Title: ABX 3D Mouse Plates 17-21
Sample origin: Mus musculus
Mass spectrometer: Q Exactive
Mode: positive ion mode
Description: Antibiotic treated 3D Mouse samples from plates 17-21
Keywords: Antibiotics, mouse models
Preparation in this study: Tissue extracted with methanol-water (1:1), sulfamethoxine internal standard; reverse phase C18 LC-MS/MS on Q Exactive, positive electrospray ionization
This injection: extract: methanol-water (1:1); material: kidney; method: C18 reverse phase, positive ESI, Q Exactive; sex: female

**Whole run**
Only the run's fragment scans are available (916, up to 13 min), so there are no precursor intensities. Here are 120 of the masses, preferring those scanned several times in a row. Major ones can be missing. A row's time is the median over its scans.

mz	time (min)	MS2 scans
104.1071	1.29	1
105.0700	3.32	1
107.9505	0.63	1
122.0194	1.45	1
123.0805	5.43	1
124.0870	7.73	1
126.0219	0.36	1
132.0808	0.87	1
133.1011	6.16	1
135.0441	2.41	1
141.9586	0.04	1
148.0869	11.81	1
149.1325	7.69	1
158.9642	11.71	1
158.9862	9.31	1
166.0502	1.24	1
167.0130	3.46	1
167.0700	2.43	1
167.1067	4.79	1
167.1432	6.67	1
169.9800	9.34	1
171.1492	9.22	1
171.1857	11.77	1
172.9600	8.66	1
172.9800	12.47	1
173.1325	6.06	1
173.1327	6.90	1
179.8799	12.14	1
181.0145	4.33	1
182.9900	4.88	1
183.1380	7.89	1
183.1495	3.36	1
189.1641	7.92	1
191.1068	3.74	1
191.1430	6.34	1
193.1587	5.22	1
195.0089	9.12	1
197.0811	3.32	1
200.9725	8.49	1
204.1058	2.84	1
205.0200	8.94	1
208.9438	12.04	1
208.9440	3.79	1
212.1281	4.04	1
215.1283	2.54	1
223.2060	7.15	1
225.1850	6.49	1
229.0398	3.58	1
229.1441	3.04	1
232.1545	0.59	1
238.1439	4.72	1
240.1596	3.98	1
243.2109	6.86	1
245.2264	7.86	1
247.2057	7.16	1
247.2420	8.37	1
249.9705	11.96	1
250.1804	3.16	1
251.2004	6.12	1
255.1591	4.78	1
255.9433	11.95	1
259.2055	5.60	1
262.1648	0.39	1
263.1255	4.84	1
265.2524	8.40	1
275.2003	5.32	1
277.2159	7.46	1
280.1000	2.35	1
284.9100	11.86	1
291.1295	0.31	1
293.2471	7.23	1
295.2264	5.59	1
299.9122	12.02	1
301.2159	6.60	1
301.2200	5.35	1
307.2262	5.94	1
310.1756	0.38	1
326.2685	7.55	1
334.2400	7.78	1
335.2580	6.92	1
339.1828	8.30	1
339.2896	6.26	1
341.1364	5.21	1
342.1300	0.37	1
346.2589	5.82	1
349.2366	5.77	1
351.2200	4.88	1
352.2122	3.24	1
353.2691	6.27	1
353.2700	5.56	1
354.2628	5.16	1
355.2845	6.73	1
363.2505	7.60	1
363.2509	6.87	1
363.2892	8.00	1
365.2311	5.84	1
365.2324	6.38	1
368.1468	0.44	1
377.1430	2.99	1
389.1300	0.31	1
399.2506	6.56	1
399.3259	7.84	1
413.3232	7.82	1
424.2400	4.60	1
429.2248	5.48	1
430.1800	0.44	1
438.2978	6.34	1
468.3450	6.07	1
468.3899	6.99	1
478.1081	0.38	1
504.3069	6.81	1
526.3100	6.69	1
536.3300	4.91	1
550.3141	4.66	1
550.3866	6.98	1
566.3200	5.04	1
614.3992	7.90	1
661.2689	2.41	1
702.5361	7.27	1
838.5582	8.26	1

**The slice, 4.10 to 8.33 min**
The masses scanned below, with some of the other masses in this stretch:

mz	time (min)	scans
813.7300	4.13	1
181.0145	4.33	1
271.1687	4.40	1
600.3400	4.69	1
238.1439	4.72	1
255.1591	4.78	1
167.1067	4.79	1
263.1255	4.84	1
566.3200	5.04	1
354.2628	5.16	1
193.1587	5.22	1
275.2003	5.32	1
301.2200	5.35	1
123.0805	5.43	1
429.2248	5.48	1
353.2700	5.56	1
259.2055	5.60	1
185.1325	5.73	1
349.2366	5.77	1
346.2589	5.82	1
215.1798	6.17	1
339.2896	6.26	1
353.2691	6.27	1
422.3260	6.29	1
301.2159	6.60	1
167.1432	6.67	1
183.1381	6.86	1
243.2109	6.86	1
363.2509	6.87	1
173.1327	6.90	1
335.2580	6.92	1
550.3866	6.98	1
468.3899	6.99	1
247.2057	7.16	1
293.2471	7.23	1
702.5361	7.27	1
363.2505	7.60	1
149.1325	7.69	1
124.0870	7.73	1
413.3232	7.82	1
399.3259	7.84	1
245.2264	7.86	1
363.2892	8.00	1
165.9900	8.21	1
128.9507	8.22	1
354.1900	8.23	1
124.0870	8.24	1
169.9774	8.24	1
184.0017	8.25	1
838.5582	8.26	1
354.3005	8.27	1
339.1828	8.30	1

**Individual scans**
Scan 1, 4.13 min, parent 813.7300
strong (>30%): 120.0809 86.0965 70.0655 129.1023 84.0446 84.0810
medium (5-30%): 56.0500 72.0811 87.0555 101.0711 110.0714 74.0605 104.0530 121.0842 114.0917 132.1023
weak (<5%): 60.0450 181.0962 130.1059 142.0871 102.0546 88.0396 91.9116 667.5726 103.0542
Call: By mass alone: 132.1023 C6H14NO2+, 129.1023 C6H13N2O+, 120.0809 C8H10N+, 114.0917 C6H12NO+, 110.0714 C5H8N3+, 101.0711 C4H9N2O+, 87.0555 C3H7N2O+, 86.0965 C5H12N+, 84.0810 C5H10N+, 84.0446 C4H6NO+, 74.0605 C3H8NO+, 72.0811 C4H10N+, 70.0655 C4H8N+, 56.0500 C3H6N+. No formula scored well. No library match.

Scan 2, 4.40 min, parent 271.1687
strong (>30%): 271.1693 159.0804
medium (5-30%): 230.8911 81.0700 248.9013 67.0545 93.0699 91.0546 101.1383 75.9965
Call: Ion formula probably C18H23O2+. (p = 0.51).
Peak formulas, by exact mass:
- 67.0545 = C5H7+
- 81.0700 = C6H9+
- 91.0546 = C7H7+
- 93.0699 = C7H9+
- 159.0804 = C11H11O+
- 271.1693 = precursor

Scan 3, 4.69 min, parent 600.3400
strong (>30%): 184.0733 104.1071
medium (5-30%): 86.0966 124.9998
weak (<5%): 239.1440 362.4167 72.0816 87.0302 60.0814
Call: By mass alone: 104.1071 C5H14NO+, 86.0966 C5H12N+. No formula scored well. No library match.

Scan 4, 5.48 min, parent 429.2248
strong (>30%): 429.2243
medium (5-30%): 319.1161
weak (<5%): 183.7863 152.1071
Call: Ion formula probably C23H34NaO6+. (p = 0.82).
Peak formulas, by exact mass:
- 319.1161 = C15H20NaO6+
- 429.2243 = precursor

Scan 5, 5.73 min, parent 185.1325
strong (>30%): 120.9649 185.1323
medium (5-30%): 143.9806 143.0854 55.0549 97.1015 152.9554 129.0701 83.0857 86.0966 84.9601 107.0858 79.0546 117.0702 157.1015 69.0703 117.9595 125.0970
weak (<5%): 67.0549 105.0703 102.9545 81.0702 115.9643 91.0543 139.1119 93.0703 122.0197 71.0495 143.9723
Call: Composition C14H17+; not identified further. Another ion of the same compound would help confirm this.

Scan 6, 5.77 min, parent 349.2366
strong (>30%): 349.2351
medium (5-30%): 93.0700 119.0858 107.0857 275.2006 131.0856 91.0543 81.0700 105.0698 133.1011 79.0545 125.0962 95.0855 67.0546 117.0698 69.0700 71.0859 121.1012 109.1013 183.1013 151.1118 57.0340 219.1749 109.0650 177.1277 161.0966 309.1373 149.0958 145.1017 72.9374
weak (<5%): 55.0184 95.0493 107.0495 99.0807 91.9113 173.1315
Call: Ranked ion formulas (unconfirmed): C21H33O4+ 0.76. If C21H33O4+: peaks explained: 275.2006 C18H27O2+, 219.1749 C15H23O+, 183.1013 C10H15O3+, 177.1277 C12H17O+, 173.1315 C13H17+, 161.0966 C11H13O+, 151.1118 C10H15O+, 149.0958 C10H13O+, 145.1017 C11H13+, 133.1011 C10H13+, 131.0856 C10H11+, 125.0962 C8H13O+, 121.1012 C9H13+, 119.0858 C9H11+, 117.0698 C9H9+, 109.1013 C8H13+, 109.0650 C7H9O+, 107.0857 C8H11+, 107.0495 C7H7O+, 105.0698 C8H9+, 99.0807 C6H11O+, 95.0855 C7H11+, 95.0493 C6H7O+, 93.0700 C7H9+, 91.0543 C7H7+, 81.0700 C6H9+, 79.0545 C6H7+, 71.0859 C5H11+, 69.0700 C5H9+, 67.0546 C5H7+, 57.0340 C3H5O+, 55.0184 C3H3O+. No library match.

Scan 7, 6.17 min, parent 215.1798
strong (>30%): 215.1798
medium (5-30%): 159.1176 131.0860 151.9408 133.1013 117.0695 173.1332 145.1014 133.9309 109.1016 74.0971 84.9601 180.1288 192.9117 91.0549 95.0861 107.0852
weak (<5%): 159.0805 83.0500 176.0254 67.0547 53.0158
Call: Composition C16H23+; not identified further. (p = 1.00).
Peak formulas, by exact mass:
- 67.0547 = C5H7+
- 91.0549 = C7H7+
- 95.0861 = C7H11+
- 107.0852 = C8H11+
- 109.1016 = C8H13+
- 117.0695 = C9H9+
- 131.0860 = C10H11+
- 133.1013 = C10H13+
- 145.1014 = C11H13+
- 159.1176 = C12H15+
- 173.1332 = C13H17+
- 215.1798 = precursor

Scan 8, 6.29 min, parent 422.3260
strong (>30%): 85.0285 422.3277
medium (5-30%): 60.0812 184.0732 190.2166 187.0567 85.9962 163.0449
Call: Composition C25H44NO4+; not identified further. (p = 1.00). Class: Fatty Acyls.
Peak formulas, by exact mass:
- 60.0812 = C3H10N+
- 85.0285 = C4H5O2+
- 422.3277 = precursor

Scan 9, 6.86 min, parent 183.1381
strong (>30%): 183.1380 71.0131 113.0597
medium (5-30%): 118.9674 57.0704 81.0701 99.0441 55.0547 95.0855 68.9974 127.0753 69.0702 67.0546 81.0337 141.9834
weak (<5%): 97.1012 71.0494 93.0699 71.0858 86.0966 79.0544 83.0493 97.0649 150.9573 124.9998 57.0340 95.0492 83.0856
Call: Ion C11H19O2+, likely [M+H]+ of C11H18O2; structure open. (p = 0.95).
Possible structures for C11H18O2 [M+H]+ (probability):
- 2-hexyl-2,3-dihydropyran-4-one, CCCCCCC1CC(=O)C=CO1 (0.18)
- 4-hexyl-3-hydroxycyclopent-2-en-1-one, CCCCCCC1CC(=O)C=C1O (0.04)
- 3-methyl-2-pentyl-2,3-dihydropyran-4-one, CCCCCC1OC=CC(=O)C1C (0.04)
- 2-methyl-2-pentyl-3H-pyran-4-one, CCCCCC1(C)CC(=O)C=CO1 (0.04)
- not listed (0.70)
Peak formulas, by exact mass:
- 55.0547 = C4H7+
- 57.0340 = C3H5O+
- 57.0704 = C4H9+
- 67.0546 = C5H7+
- 68.9974 = C3HO2+
- 69.0702 = C5H9+
- 71.0131 = C3H3O2+
- 71.0494 = C4H7O+
- 71.0858 = C5H11+
- 79.0544 = C6H7+
- 81.0337 = C5H5O+
- 81.0701 = C6H9+
- 83.0493 = C5H7O+
- 93.0699 = C7H9+
- 95.0855 = C7H11+
- 97.0649 = C6H9O+
- 97.1012 = C7H13+
- 99.0441 = C5H7O2+
- 113.0597 = C6H9O2+
- 127.0753 = C7H11O2+
- 183.1380 = precursor

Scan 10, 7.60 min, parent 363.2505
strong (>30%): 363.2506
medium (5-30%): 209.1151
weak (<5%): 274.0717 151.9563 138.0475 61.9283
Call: Composition C20H36NaO4+; not identified further. (p = 0.92).
Peak formulas, by exact mass:
- 209.1151 = C10H18NaO3+
- 363.2506 = precursor

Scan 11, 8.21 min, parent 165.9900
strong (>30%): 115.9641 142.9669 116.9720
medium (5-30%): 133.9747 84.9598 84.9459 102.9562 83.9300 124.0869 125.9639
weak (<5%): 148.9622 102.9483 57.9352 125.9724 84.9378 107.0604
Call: Likely inorganic or metal-containing ion. (p = 0.80)

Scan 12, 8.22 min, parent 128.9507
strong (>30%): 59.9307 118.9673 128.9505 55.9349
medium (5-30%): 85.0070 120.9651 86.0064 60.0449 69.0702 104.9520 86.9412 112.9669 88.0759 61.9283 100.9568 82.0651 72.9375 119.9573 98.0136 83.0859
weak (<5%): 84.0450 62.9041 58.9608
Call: Likely inorganic or metal-containing ion. (p = 0.80)

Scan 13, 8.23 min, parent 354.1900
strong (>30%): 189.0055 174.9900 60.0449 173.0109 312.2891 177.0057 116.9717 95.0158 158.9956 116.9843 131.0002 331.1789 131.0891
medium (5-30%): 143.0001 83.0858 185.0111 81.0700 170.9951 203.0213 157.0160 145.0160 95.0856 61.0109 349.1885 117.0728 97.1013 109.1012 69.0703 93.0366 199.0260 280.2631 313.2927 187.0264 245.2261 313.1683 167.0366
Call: Ion formula probably C16H29NNaO6+. This spectrum alone may not be enough to confirm it.

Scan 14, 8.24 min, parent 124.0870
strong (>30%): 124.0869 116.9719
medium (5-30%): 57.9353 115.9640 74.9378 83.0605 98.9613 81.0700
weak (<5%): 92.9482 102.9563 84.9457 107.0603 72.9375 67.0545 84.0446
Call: Likely inorganic or metal-containing ion. (p = 0.80)

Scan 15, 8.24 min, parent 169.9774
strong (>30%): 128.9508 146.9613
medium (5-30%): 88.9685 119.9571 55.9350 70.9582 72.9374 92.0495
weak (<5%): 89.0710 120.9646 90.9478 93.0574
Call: Likely inorganic or metal-containing ion. (p = 0.80)

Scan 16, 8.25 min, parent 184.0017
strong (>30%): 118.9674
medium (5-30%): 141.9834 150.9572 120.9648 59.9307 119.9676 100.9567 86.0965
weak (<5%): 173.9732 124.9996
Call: Likely inorganic or metal-containing ion. (p = 0.80)

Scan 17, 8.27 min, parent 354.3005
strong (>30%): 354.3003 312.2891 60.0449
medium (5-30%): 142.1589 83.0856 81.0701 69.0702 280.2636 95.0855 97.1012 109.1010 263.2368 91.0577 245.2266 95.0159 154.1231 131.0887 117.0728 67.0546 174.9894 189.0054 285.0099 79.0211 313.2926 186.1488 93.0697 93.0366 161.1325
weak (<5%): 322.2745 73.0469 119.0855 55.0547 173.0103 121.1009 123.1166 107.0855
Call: Ion C21H40NO3+, likely [M+H]+ of C21H39NO3; structure open. (p = 0.75). Class: Fatty Acyls.
Possible structures (probability):
- methyl 10-acetamido-9-hydroxyoctadecanoate, CCCCCCCCC(NC(C)=O)C(O)CCCCCCCC(=O)OC as [M+H-H2O]+ (0.18)
- CCCCCCCCC1N=C(C)OC1CCCCCCCC(=O)OC as [M+H]+ (0.08)
- methyl 8-[(2S,3R)-1-acetyl-3-octylaziridin-2-yl]octanoate, CCCCCCCCC1C(CCCCCCCC(=O)OC)N1C(C)=O as [M+H]+ (0.07)
- CCCCCCCCC1OC(C)=NC1CCCCCCCC(=O)OC as [M+H]+ (0.06)
- not listed (0.61)
Peak formulas, by exact mass:
- 55.0547 = C4H7+
- 60.0449 = C2H6NO+
- 67.0546 = C5H7+
- 69.0702 = C5H9+
- 81.0701 = C6H9+
- 83.0856 = C6H11+
- 93.0697 = C7H9+
- 95.0855 = C7H11+
- 97.1012 = C7H13+
- 107.0855 = C8H11+
- 109.1010 = C8H13+
- 119.0855 = C9H11+
- 121.1009 = C9H13+
- 123.1166 = C9H15+
- 142.1589 = C9H20N+
- 154.1231 = C9H16NO+
- 161.1325 = C12H17+
- 186.1488 = C10H20NO2+
- 245.2266 = C18H29+
- 263.2368 = C18H31O+
- 280.2636 = C18H34NO+
- 312.2891 = C19H38NO2+
- 322.2745 = C20H36NO2+
- 354.3003 = precursor

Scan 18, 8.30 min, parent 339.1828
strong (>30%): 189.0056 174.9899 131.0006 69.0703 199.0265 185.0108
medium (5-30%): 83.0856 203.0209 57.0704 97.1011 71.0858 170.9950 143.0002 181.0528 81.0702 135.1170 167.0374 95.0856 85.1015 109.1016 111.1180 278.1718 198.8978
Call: By mass alone: 135.1170 C10H15+, 109.1016 C8H13+, 97.1011 C7H13+, 95.0856 C7H11+, 85.1015 C6H13+, 83.0856 C6H11+, 81.0702 C6H9+, 71.0858 C5H11+, 69.0703 C5H9+, 57.0704 C4H9+. No formula scored well. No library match.

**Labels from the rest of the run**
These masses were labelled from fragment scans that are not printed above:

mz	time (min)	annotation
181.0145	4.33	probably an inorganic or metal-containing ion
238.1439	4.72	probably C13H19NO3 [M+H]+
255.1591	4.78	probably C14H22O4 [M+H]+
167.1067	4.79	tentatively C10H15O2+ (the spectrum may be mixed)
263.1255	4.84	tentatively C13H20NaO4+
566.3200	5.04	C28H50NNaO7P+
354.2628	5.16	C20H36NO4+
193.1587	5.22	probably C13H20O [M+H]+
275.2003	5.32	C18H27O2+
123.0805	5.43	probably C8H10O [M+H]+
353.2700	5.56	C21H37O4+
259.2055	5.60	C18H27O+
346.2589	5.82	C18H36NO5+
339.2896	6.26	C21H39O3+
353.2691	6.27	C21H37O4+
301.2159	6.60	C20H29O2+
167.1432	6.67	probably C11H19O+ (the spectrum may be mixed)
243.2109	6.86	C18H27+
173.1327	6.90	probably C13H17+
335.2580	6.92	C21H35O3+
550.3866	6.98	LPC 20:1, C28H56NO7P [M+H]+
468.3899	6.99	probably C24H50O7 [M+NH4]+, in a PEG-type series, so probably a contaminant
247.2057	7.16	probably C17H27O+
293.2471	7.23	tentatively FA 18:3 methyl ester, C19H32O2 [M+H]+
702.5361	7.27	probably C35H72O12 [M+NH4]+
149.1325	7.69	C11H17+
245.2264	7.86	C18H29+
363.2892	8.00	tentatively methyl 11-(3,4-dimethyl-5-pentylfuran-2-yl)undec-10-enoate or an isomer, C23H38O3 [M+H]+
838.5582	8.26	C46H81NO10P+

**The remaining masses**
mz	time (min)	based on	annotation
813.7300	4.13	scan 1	unlabelled
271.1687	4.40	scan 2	tentatively C18H23O2+
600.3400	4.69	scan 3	unlabelled
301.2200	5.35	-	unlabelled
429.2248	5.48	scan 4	tentatively C23H34NaO6+
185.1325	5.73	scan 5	probably C14H17+
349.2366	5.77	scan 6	unlabelled
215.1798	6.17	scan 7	C16H23+
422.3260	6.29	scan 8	C25H44NO4+
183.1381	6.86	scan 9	probably C11H18O2 [M+H]+
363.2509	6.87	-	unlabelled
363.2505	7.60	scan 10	C20H36NaO4+
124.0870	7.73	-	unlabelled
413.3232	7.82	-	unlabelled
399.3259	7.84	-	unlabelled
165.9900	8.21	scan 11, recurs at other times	probably an inorganic or metal-containing ion (perhaps background, or a peak's tail)
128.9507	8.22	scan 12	probably an inorganic or metal-containing ion
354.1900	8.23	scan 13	tentatively C16H29NNaO6+
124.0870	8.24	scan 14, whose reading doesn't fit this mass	unlabelled
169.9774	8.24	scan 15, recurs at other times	probably an inorganic or metal-containing ion (perhaps background, or a peak's tail)
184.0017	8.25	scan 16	probably an inorganic or metal-containing ion
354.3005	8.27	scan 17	probably C21H39NO3 [M+H]+
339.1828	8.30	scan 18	unlabelled